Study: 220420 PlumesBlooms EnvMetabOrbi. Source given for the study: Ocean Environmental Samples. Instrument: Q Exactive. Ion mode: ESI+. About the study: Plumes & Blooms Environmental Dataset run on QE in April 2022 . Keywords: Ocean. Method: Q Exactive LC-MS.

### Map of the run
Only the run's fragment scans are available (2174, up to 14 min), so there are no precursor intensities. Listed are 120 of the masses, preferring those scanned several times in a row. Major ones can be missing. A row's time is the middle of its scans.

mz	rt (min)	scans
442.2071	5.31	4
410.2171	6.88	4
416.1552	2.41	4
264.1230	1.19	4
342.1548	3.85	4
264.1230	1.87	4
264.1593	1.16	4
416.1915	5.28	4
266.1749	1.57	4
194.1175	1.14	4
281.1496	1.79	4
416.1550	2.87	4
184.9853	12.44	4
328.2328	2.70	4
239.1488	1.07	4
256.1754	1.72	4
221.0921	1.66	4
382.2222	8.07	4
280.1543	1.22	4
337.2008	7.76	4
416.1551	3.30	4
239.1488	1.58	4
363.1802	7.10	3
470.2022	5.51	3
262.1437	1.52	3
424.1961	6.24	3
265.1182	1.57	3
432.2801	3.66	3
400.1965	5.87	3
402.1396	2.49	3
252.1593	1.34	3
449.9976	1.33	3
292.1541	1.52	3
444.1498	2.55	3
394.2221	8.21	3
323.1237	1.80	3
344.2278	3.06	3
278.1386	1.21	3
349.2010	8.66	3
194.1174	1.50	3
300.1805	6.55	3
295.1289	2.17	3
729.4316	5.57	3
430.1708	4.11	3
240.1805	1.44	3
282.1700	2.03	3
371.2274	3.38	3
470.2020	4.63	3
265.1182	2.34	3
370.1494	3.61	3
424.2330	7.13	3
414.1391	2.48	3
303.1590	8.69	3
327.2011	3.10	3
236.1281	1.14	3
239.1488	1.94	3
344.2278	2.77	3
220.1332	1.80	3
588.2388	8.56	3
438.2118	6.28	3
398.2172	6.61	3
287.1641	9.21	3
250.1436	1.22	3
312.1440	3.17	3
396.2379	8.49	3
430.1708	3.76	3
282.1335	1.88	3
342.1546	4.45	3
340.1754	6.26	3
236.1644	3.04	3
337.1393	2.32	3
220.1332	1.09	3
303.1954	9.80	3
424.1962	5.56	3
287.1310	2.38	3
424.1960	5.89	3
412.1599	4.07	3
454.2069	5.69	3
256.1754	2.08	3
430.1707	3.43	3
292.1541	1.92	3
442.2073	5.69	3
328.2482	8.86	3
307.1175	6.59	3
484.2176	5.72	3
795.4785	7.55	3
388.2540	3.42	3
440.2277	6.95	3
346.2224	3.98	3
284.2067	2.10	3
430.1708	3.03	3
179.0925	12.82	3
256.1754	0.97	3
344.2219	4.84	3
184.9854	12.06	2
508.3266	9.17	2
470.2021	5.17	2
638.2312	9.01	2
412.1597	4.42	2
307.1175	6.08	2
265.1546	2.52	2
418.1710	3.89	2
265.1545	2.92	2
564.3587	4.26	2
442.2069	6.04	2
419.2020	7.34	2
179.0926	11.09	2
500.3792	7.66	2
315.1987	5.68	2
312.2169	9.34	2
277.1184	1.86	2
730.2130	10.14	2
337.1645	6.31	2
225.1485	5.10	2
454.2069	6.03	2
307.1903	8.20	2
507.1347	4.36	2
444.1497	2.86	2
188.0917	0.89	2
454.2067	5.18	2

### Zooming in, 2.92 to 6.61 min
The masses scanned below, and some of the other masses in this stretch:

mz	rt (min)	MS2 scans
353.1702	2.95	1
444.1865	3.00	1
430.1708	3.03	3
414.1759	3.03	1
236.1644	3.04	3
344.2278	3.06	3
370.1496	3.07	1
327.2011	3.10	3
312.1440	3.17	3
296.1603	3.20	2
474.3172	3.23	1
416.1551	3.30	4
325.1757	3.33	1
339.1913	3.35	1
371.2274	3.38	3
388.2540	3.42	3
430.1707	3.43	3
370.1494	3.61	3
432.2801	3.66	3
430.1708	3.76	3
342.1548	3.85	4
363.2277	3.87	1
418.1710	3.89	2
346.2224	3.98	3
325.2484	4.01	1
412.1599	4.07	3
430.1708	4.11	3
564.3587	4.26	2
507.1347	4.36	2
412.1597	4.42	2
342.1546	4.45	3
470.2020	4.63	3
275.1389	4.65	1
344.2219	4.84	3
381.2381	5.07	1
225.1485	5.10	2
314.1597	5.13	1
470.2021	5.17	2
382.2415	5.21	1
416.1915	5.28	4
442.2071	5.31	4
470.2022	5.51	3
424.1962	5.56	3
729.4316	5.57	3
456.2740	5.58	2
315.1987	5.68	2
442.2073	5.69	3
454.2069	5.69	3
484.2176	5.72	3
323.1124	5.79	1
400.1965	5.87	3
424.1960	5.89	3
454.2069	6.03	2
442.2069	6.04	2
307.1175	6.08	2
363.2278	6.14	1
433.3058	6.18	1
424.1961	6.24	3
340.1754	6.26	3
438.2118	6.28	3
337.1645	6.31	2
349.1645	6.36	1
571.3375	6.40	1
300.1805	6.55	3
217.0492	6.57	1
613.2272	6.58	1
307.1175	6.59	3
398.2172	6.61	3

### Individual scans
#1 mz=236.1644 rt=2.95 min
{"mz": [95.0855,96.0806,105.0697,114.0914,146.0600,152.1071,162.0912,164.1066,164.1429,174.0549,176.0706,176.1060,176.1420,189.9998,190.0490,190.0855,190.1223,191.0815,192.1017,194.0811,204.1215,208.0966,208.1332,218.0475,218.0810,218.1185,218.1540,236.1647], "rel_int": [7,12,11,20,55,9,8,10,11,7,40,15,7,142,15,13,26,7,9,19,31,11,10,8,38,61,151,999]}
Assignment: The ion is C14H22NO2+.

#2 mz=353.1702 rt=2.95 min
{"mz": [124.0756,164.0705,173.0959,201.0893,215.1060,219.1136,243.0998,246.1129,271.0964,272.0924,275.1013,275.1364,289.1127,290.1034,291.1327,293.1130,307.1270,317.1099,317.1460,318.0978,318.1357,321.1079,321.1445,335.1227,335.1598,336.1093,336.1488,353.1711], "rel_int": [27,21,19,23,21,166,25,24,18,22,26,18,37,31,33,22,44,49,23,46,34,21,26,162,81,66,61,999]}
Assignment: Mass differences fit H2O to 335.1598, CH4O to 321.1445. Low-mass fragments fit 124.0756 C7H10NO+.

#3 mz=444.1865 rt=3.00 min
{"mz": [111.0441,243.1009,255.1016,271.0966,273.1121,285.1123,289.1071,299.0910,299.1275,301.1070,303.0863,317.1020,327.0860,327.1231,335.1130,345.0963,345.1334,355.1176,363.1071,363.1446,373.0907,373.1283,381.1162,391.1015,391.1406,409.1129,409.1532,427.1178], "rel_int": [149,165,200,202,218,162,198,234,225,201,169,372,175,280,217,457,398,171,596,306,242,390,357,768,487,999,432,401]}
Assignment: Ion C20H30NO10+, likely [M+NH4]+ of C20H26O10; structure open.
Peaks: 111.0441 C6H7O2+; 243.1009 C15H15O3+; 285.1123 C17H17O4+; 299.0910 C17H15O5+; 299.1275 C18H19O4+; 301.1070 C17H17O5+; 317.1020 C17H17O6+; 327.0860 C18H15O6+; 327.1231 C19H19O5+; 335.1130 C17H19O7+; 345.0963 C18H17O7+; 345.1334 C19H21O6+; 355.1176 C20H19O6+; 363.1071 C18H19O8+; 363.1446 C19H23O7+; 373.1283 C20H21O7+

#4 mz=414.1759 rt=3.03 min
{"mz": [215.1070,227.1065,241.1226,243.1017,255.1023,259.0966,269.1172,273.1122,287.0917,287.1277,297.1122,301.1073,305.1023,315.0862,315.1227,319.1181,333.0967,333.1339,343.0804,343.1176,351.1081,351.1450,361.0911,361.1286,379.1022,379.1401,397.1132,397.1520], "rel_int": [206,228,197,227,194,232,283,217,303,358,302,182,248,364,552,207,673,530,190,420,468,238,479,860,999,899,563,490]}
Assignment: Ion C19H28NO9+, likely [M+NH4]+ of C19H24O9; structure open.
Peaks: 215.1070 C14H15O2+; 227.1065 C15H15O2+; 241.1226 C16H17O2+; 255.1023 C16H15O3+; 269.1172 C17H17O3+; 273.1122 C16H17O4+; 287.0917 C16H15O5+; 287.1277 C17H19O4+; 297.1122 C18H17O4+; 301.1073 C17H17O5+; 305.1023 C16H17O6+; 315.0862 C17H15O6+; 315.1227 C18H19O5+; 319.1181 C17H19O6+; 333.0967 C17H17O7+; 333.1339 C18H21O6+; 343.1176 C19H19O6+; 351.1081 C17H19O8+; 361.1286 C19H21O7+

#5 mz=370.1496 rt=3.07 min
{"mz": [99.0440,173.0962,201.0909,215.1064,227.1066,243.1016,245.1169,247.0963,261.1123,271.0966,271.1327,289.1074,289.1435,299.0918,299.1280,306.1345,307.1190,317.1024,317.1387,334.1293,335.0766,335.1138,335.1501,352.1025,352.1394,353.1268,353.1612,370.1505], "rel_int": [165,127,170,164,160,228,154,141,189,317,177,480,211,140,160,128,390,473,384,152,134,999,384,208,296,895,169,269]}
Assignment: The ion is C17H24NO8+.
Peaks: 99.0440 C5H7O2+; 173.0962 C12H13O+; 201.0909 C13H13O2+; 215.1064 C14H15O2+; 227.1066 C15H15O2+; 243.1016 C15H15O3+; 245.1169 C15H17O3+; 247.0963 C14H15O4+; 261.1123 C15H17O4+; 271.0966 C16H15O4+; 289.1074 C16H17O5+; 299.0918 C17H15O5+; 306.1345 C16H20NO5+; 317.1024 C17H17O6+; 334.1293 C17H20NO6+; 352.1394 C17H22NO7+; 370.1505 C17H24NO8+ (precursor)

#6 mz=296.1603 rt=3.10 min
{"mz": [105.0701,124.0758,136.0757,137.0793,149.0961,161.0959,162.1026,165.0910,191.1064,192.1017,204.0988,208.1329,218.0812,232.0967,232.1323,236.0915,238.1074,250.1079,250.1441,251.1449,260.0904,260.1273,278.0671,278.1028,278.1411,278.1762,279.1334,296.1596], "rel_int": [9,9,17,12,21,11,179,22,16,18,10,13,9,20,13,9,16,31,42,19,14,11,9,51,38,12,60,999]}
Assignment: The ion is C14H22N3O4+. This ion alone may not settle the call.
Peaks: 105.0701 C8H9+; 124.0758 C7H10NO+; 136.0757 C8H10NO+; 149.0961 C10H13O+; 161.0959 C11H13O+; 162.1026 C9H12N3+; 165.0910 C10H13O2+; 191.1064 C12H15O2+; 192.1017 C11H14NO2+; 204.0988 C7H14N3O4+; 208.1329 C12H18NO2+; 218.0812 C12H12NO3+; 232.0967 C13H14NO3+; 236.0915 C12H14NO4+; 238.1074 C12H16NO4+; 250.1079 C13H16NO4+; 279.1334 C14H19N2O4+; 296.1596 C14H22N3O4+ (precursor)

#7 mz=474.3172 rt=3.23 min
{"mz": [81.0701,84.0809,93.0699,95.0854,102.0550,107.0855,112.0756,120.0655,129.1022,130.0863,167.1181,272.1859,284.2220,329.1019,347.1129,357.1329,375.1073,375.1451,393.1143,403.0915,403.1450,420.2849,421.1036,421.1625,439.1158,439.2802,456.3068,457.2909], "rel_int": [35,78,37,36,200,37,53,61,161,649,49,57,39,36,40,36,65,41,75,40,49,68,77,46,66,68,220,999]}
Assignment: Best ion formula, uncertain: C23H44N3O7+.
Peaks: 84.0809 C5H10N+; 102.0550 C4H8NO2+; 112.0756 C6H10NO+; 120.0655 C4H10NO3+; 129.1022 C6H13N2O+; 130.0863 C6H12NO2+; 167.1181 C9H15N2O+; 272.1859 C14H26NO4+; 420.2849 C23H38N3O4+; 439.2802 C23H39N2O6+; 456.3068 C23H42N3O6+; 457.2909 C23H41N2O7+

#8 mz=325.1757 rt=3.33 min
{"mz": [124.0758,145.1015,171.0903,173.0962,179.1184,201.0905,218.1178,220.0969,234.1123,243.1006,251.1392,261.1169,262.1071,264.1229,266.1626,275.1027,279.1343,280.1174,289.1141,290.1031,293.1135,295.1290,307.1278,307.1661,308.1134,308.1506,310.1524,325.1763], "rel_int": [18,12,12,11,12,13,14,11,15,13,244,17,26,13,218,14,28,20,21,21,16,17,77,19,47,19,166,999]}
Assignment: Best ion formula, uncertain: C16H25N2O5+.
Peaks: 124.0758 C7H10NO+; 173.0962 C12H13O+; 179.1184 C10H15N2O+; 201.0905 C13H13O2+; 218.1178 C13H16NO2+; 220.0969 C12H14NO3+; 234.1123 C13H16NO3+; 243.1006 C15H15O3+; 251.1392 C13H19N2O3+; 262.1071 C14H16NO4+; 264.1229 C14H18NO4+; 266.1626 C14H22N2O3+•; 279.1343 C14H19N2O4+; 280.1174 C14H18NO5+; 295.1290 C14H19N2O5+; 307.1661 C16H23N2O4+; 310.1524 C15H22N2O5+•; 325.1763 C16H25N2O5+ (precursor)

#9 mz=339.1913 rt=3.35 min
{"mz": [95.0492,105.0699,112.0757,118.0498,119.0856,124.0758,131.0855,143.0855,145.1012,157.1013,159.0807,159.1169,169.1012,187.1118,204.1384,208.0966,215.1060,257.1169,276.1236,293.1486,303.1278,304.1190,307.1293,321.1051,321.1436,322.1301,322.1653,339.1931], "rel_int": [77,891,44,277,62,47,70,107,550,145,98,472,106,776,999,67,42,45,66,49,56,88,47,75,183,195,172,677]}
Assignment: Precursor ion composition C17H27N2O5+; no structure assigned.
Peaks: 95.0492 C6H7O+; 105.0699 C8H9+; 112.0757 C6H10NO+; 118.0498 C4H8NO3+; 119.0856 C9H11+; 124.0758 C7H10NO+; 131.0855 C10H11+; 143.0855 C11H11+; 157.1013 C12H13+; 159.0807 C11H11O+; 159.1169 C12H15+; 169.1012 C13H13+; 187.1118 C13H15O+; 204.1384 C13H18NO+; 208.0966 C11H14NO3+; 215.1060 C14H15O2+; 257.1169 C16H17O3+; 276.1236 C15H18NO4+; 322.1653 C17H24NO5+; 339.1931 C17H27N2O5+ (precursor)

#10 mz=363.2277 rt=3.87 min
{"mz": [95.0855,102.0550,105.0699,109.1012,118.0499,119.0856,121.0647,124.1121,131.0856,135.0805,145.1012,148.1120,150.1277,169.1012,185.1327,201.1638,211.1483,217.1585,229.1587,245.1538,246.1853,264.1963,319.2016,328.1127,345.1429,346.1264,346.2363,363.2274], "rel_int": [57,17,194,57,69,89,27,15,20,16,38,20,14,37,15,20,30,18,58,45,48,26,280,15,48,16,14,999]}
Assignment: The ion is C20H31N2O4+.
Peaks: 95.0855 C7H11+; 102.0550 C4H8NO2+; 105.0699 C8H9+; 109.1012 C8H13+; 118.0499 C4H8NO3+; 119.0856 C9H11+; 121.0647 C8H9O+; 124.1121 C8H14N+; 131.0856 C10H11+; 135.0805 C9H11O+; 148.1120 C10H14N+; 150.1277 C10H16N+; 169.1012 C13H13+; 185.1327 C14H17+; 201.1638 C15H21+; 211.1483 C16H19+; 217.1585 C15H21O+; 229.1587 C16H21O+; 245.1538 C16H21O2+; 246.1853 C16H24NO+; 264.1963 C16H26NO2+; 319.2016 C18H27N2O3+; 363.2274 C20H31N2O4+ (precursor)

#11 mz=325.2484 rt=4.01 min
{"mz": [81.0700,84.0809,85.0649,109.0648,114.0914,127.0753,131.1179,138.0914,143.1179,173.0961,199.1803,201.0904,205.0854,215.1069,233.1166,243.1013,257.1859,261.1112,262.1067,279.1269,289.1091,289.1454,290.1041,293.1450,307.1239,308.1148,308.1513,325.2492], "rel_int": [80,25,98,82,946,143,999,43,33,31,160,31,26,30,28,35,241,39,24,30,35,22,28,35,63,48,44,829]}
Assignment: The ion is C18H33N2O3+.
Peaks: 81.0700 C6H9+; 85.0649 C5H9O+; 109.0648 C7H9O+; 114.0914 C6H12NO+; 127.0753 C7H11O2+; 131.1179 C6H15N2O+; 138.0914 C8H12NO+; 199.1803 C11H23N2O+; 257.1859 C13H25N2O3+; 325.2492 C18H33N2O3+ (precursor)

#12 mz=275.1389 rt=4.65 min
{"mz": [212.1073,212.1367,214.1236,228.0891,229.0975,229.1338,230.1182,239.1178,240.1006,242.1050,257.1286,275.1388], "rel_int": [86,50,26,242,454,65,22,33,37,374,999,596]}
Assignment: Ion C15H19N2O3+, likely [M+H]+ of C15H18N2O3; structure open.
Peaks: 212.1073 C14H14NO+; 228.0891 C13H12N2O2+•; 229.0975 C13H13N2O2+; 229.1338 C14H17N2O+; 242.1050 C14H14N2O2+•; 257.1286 C15H17N2O2+; 275.1388 C15H19N2O3+ (precursor)

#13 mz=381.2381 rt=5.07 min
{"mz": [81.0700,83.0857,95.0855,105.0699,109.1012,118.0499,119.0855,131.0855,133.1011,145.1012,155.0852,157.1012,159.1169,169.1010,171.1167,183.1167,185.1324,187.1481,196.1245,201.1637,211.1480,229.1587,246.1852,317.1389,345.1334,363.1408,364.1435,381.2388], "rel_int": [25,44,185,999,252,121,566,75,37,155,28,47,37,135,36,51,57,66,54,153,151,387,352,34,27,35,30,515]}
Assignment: Formula only (level 4): C20H32N2O5, [M+H]+.
Peaks: 83.0857 C6H11+; 95.0855 C7H11+; 105.0699 C8H9+; 109.1012 C8H13+; 118.0499 C4H8NO3+; 119.0855 C9H11+; 131.0855 C10H11+; 157.1012 C12H13+; 169.1010 C13H13+; 183.1167 C14H15+; 185.1324 C14H17+; 187.1481 C14H19+; 201.1637 C15H21+; 229.1587 C16H21O+; 246.1852 C16H24NO+; 381.2388 C20H33N2O5+ (precursor)

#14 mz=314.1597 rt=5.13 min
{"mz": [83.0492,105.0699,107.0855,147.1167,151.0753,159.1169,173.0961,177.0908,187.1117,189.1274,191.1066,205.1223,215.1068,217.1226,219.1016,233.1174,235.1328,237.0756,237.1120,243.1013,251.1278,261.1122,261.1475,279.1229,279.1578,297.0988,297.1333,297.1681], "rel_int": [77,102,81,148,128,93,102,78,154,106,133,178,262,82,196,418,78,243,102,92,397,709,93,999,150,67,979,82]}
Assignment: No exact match. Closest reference: Ambrosic acid, C=C(C(=O)O)C1CC2(C)C(=O)CCC23OC1CC3C ([M+NH4]+ 282.1700), shifted by +31.9898 (+O2). So [M+NH4]+ of C15H20O6. The link is tentative.
Peaks: 105.0699 C8H9+; 107.0855 C8H11+; 147.1167 C11H15+; 151.0753 C9H11O2+; 159.1169 C12H15+; 173.0961 C12H13O+; 177.0908 C11H13O2+; 187.1117 C13H15O+; 191.1066 C12H15O2+; 205.1223 C13H17O2+; 215.1068 C14H15O2+; 217.1226 C14H17O2+; 219.1016 C13H15O3+; 233.1174 C14H17O3+; 243.1013 C15H15O3+; 251.1278 C14H19O4+; 261.1122 C15H17O4+; 279.1229 C15H19O5+; 297.1333 C15H21O6+

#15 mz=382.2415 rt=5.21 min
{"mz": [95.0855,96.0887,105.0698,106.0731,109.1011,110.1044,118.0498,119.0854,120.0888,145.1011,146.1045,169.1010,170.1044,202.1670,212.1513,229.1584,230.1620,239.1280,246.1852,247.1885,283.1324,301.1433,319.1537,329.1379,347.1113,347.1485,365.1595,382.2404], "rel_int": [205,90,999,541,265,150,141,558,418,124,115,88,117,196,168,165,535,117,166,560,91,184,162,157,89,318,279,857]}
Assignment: Low-mass fragments fit 169.1010 C13H13+, 119.0854 C9H11+, 118.0498 C4H8NO3+, 109.1011 C8H13+, 105.0698 C8H9+, 95.0855 C7H11+.

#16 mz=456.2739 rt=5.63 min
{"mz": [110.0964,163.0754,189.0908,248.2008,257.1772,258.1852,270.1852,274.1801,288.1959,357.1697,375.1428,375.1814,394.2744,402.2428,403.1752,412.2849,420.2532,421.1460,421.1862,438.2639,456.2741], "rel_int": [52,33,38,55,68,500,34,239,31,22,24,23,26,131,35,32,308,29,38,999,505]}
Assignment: The ion is C27H38NO5+.
Peaks: 110.0964 C7H12N+; 248.2008 C16H26NO+; 258.1852 C17H24NO+; 274.1801 C17H24NO2+; 402.2428 C27H32NO2+; 420.2532 C27H34NO3+; 438.2639 C27H36NO4+; 456.2741 C27H38NO5+ (precursor)

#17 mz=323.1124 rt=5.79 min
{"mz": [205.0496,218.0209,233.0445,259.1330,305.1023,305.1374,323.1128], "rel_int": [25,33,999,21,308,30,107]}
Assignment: The ion is C16H19O7+.
Peaks: 233.0445 C12H9O5+; 305.1023 C16H17O6+; 323.1128 C16H19O7+ (precursor)

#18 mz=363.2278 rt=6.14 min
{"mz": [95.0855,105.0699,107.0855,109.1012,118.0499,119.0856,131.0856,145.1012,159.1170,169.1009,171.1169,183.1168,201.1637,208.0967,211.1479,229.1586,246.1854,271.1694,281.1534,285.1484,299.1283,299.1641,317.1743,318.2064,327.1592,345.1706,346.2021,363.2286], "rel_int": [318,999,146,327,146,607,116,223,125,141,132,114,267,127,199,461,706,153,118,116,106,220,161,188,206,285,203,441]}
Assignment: Ion C20H31N2O4+, likely [M+H]+ of C20H30N2O4; structure open.
Peaks: 95.0855 C7H11+; 105.0699 C8H9+; 107.0855 C8H11+; 109.1012 C8H13+; 118.0499 C4H8NO3+; 119.0856 C9H11+; 131.0856 C10H11+; 159.1170 C12H15+; 169.1009 C13H13+; 171.1169 C13H15+; 183.1168 C14H15+; 201.1637 C15H21+; 208.0967 C11H14NO3+; 211.1479 C16H19+; 229.1586 C16H21O+; 246.1854 C16H24NO+; 271.1694 C18H23O2+; 281.1534 C19H21O2+; 285.1484 C18H21O3+; 299.1641 C19H23O3+; 317.1743 C19H25O4+; 318.2064 C19H28NO3+; 346.2021 C20H28NO4+; 363.2286 C20H31N2O4+ (precursor)

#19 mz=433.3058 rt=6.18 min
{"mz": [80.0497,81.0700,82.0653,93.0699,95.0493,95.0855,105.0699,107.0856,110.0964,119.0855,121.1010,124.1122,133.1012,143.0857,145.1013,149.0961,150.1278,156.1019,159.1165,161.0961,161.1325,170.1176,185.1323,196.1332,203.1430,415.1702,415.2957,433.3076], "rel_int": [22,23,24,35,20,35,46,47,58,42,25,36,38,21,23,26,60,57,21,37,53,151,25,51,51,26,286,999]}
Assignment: The ion is C25H41N2O4+.
Peaks: 80.0497 C5H6N+; 81.0700 C6H9+; 82.0653 C5H8N+; 93.0699 C7H9+; 95.0493 C6H7O+; 95.0855 C7H11+; 105.0699 C8H9+; 107.0856 C8H11+; 110.0964 C7H12N+; 119.0855 C9H11+; 121.1010 C9H13+; 124.1122 C8H14N+; 143.0857 C11H11+; 149.0961 C10H13O+; 150.1278 C10H16N+; 156.1019 C8H14NO2+; 159.1165 C12H15+; 161.0961 C11H13O+; 161.1325 C12H17+; 170.1176 C9H16NO2+; 185.1323 C14H17+; 196.1332 C11H18NO2+; 203.1430 C14H19O+; 415.2957 C25H39N2O3+; 433.3076 C25H41N2O4+ (precursor)

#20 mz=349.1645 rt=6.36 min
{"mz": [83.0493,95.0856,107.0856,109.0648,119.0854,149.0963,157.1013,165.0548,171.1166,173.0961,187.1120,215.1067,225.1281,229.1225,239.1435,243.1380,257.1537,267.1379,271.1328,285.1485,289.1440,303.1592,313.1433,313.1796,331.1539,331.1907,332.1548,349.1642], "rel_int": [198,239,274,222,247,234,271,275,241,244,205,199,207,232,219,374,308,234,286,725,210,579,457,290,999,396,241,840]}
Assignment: The ion is C19H25O6+.
Peaks: 83.0493 C5H7O+; 95.0856 C7H11+; 107.0856 C8H11+; 109.0648 C7H9O+; 119.0854 C9H11+; 149.0963 C10H13O+; 157.1013 C12H13+; 165.0548 C9H9O3+; 171.1166 C13H15+; 173.0961 C12H13O+; 187.1120 C13H15O+; 215.1067 C14H15O2+; 225.1281 C16H17O+; 229.1225 C15H17O2+; 239.1435 C17H19O+; 243.1380 C16H19O2+; 257.1537 C17H21O2+; 267.1379 C18H19O2+; 271.1328 C17H19O3+; 285.1485 C18H21O3+; 289.1440 C17H21O4+; 303.1592 C18H23O4+; 313.1433 C19H21O4+; 331.1539 C19H23O5+; 349.1642 C19H25O6+ (precursor)

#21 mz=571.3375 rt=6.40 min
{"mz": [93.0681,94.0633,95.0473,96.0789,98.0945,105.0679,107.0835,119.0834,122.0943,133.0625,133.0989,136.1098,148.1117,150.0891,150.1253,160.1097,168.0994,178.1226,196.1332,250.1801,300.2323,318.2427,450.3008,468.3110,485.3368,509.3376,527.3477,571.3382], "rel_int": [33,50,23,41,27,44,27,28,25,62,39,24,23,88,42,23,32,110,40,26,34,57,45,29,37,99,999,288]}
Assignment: Ion C32H47N2O7+, likely [M+H]+ of C32H46N2O7; structure open.
Peaks: 178.1226 C11H16NO+; 196.1332 C11H18NO2+; 318.2427 C20H32NO2+; 450.3008 C29H40NO3+; 509.3376 C31H45N2O4+; 527.3477 C31H47N2O5+; 571.3382 C32H47N2O7+ (precursor)

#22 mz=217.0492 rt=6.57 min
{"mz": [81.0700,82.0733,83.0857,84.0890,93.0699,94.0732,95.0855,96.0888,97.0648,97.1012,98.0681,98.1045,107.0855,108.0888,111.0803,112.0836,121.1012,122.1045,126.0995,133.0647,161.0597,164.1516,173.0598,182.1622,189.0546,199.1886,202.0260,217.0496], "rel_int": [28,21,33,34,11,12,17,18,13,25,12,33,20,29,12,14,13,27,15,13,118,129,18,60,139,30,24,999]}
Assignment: Mass differences fit CO to 189.0546, CO2 to 173.0598. Low-mass fragments fit 81.0700 C6H9+.

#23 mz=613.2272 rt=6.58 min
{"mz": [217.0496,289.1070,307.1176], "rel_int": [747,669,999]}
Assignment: The ion at 307.1176 would be the monomer if this is a proton-bound dimer. Ranked ion formulas (unconfirmed): C32H37O12+, score 0.79. Top candidate: [M+H]+ of C32H36O12. Assuming C32H37O12+: assigned product ions: 307.1176 C16H19O6+, 289.1070 C16H17O5+, 217.0496 C12H9O4+.

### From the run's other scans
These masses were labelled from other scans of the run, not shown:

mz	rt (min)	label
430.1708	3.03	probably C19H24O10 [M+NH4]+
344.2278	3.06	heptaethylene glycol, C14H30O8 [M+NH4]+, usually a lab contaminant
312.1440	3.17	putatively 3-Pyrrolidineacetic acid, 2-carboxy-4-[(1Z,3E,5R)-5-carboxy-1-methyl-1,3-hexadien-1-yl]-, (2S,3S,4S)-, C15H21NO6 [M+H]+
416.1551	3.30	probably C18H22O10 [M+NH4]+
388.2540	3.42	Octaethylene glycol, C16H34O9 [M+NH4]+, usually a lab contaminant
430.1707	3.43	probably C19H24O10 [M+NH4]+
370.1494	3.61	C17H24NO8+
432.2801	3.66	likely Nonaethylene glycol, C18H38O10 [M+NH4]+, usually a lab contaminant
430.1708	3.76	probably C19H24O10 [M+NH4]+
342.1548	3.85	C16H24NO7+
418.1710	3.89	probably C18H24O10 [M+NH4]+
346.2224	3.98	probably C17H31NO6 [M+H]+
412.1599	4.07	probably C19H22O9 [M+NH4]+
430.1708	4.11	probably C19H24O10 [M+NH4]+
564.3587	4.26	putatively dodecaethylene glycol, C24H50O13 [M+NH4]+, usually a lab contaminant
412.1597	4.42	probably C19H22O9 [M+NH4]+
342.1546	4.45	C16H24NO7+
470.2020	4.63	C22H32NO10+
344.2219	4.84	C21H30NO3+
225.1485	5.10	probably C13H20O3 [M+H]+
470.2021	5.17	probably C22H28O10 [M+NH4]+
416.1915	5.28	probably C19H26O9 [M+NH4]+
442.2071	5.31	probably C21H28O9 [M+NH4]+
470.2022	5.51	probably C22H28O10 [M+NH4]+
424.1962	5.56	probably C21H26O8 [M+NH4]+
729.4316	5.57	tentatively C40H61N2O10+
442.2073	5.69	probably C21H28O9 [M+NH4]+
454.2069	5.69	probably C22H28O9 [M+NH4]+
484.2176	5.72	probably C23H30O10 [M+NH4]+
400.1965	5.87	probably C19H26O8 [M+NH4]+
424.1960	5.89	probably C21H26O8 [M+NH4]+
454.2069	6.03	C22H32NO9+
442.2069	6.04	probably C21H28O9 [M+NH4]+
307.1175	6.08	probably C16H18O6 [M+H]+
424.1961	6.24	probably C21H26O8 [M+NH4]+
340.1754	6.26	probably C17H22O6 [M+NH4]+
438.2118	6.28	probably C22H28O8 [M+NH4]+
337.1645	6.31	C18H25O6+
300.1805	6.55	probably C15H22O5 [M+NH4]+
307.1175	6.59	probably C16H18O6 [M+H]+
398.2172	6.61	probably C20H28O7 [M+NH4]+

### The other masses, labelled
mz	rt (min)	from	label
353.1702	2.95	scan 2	unknown
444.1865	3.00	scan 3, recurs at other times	probably C20H26O10 [M+NH4]+ (perhaps background, or a peak's tail)
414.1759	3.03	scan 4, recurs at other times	probably C19H24O9 [M+NH4]+ (perhaps background, or a peak's tail)
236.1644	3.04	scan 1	probably C14H22NO2+
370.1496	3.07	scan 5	C17H24NO8+
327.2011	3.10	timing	probably [M+H]+ of the molecule that gives 344.2278 (heptaethylene glycol), usually a lab contaminant
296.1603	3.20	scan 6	probably C14H22N3O4+
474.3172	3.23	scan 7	tentatively C23H44N3O7+
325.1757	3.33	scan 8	tentatively C16H25N2O5+
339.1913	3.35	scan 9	C17H27N2O5+
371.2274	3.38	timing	probably [M+H]+ of the molecule that gives 388.2540 (Octaethylene glycol), usually a lab contaminant
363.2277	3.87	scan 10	C20H31N2O4+
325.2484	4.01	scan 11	C18H33N2O3+
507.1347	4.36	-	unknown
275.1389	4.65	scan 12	probably C15H18N2O3 [M+H]+
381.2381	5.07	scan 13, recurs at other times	probably C20H32N2O5 [M+H]+ (perhaps background, or a peak's tail)
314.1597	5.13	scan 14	probably C15H20O6 [M+NH4]+
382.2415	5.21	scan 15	unknown
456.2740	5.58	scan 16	C27H38NO5+
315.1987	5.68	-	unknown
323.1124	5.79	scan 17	C16H19O7+
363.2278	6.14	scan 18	probably C20H30N2O4 [M+H]+
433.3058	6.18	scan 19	C25H41N2O4+
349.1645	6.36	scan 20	C19H25O6+
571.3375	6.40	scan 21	probably C32H46N2O7 [M+H]+
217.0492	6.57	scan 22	unknown
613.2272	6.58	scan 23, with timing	probably [2M+H]+ of the molecule that gives 307.1175 (C16H18O6)

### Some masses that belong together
- At 3.06 min, 2 masses probably come from one molecule, heptaethylene glycol (C14H30O8), usually a lab contaminant: 344.2278 [M+NH4]+ and 327.2011 [M+H]+.
- At 3.42 min, 2 masses probably come from one molecule, Octaethylene glycol (C16H34O9), usually a lab contaminant: 388.2540 [M+NH4]+ and 371.2274 [M+H]+.
- At 6.59 min, 2 masses probably come from one molecule, C16H18O6: 307.1175 [M+H]+ and 613.2272 [2M+H]+.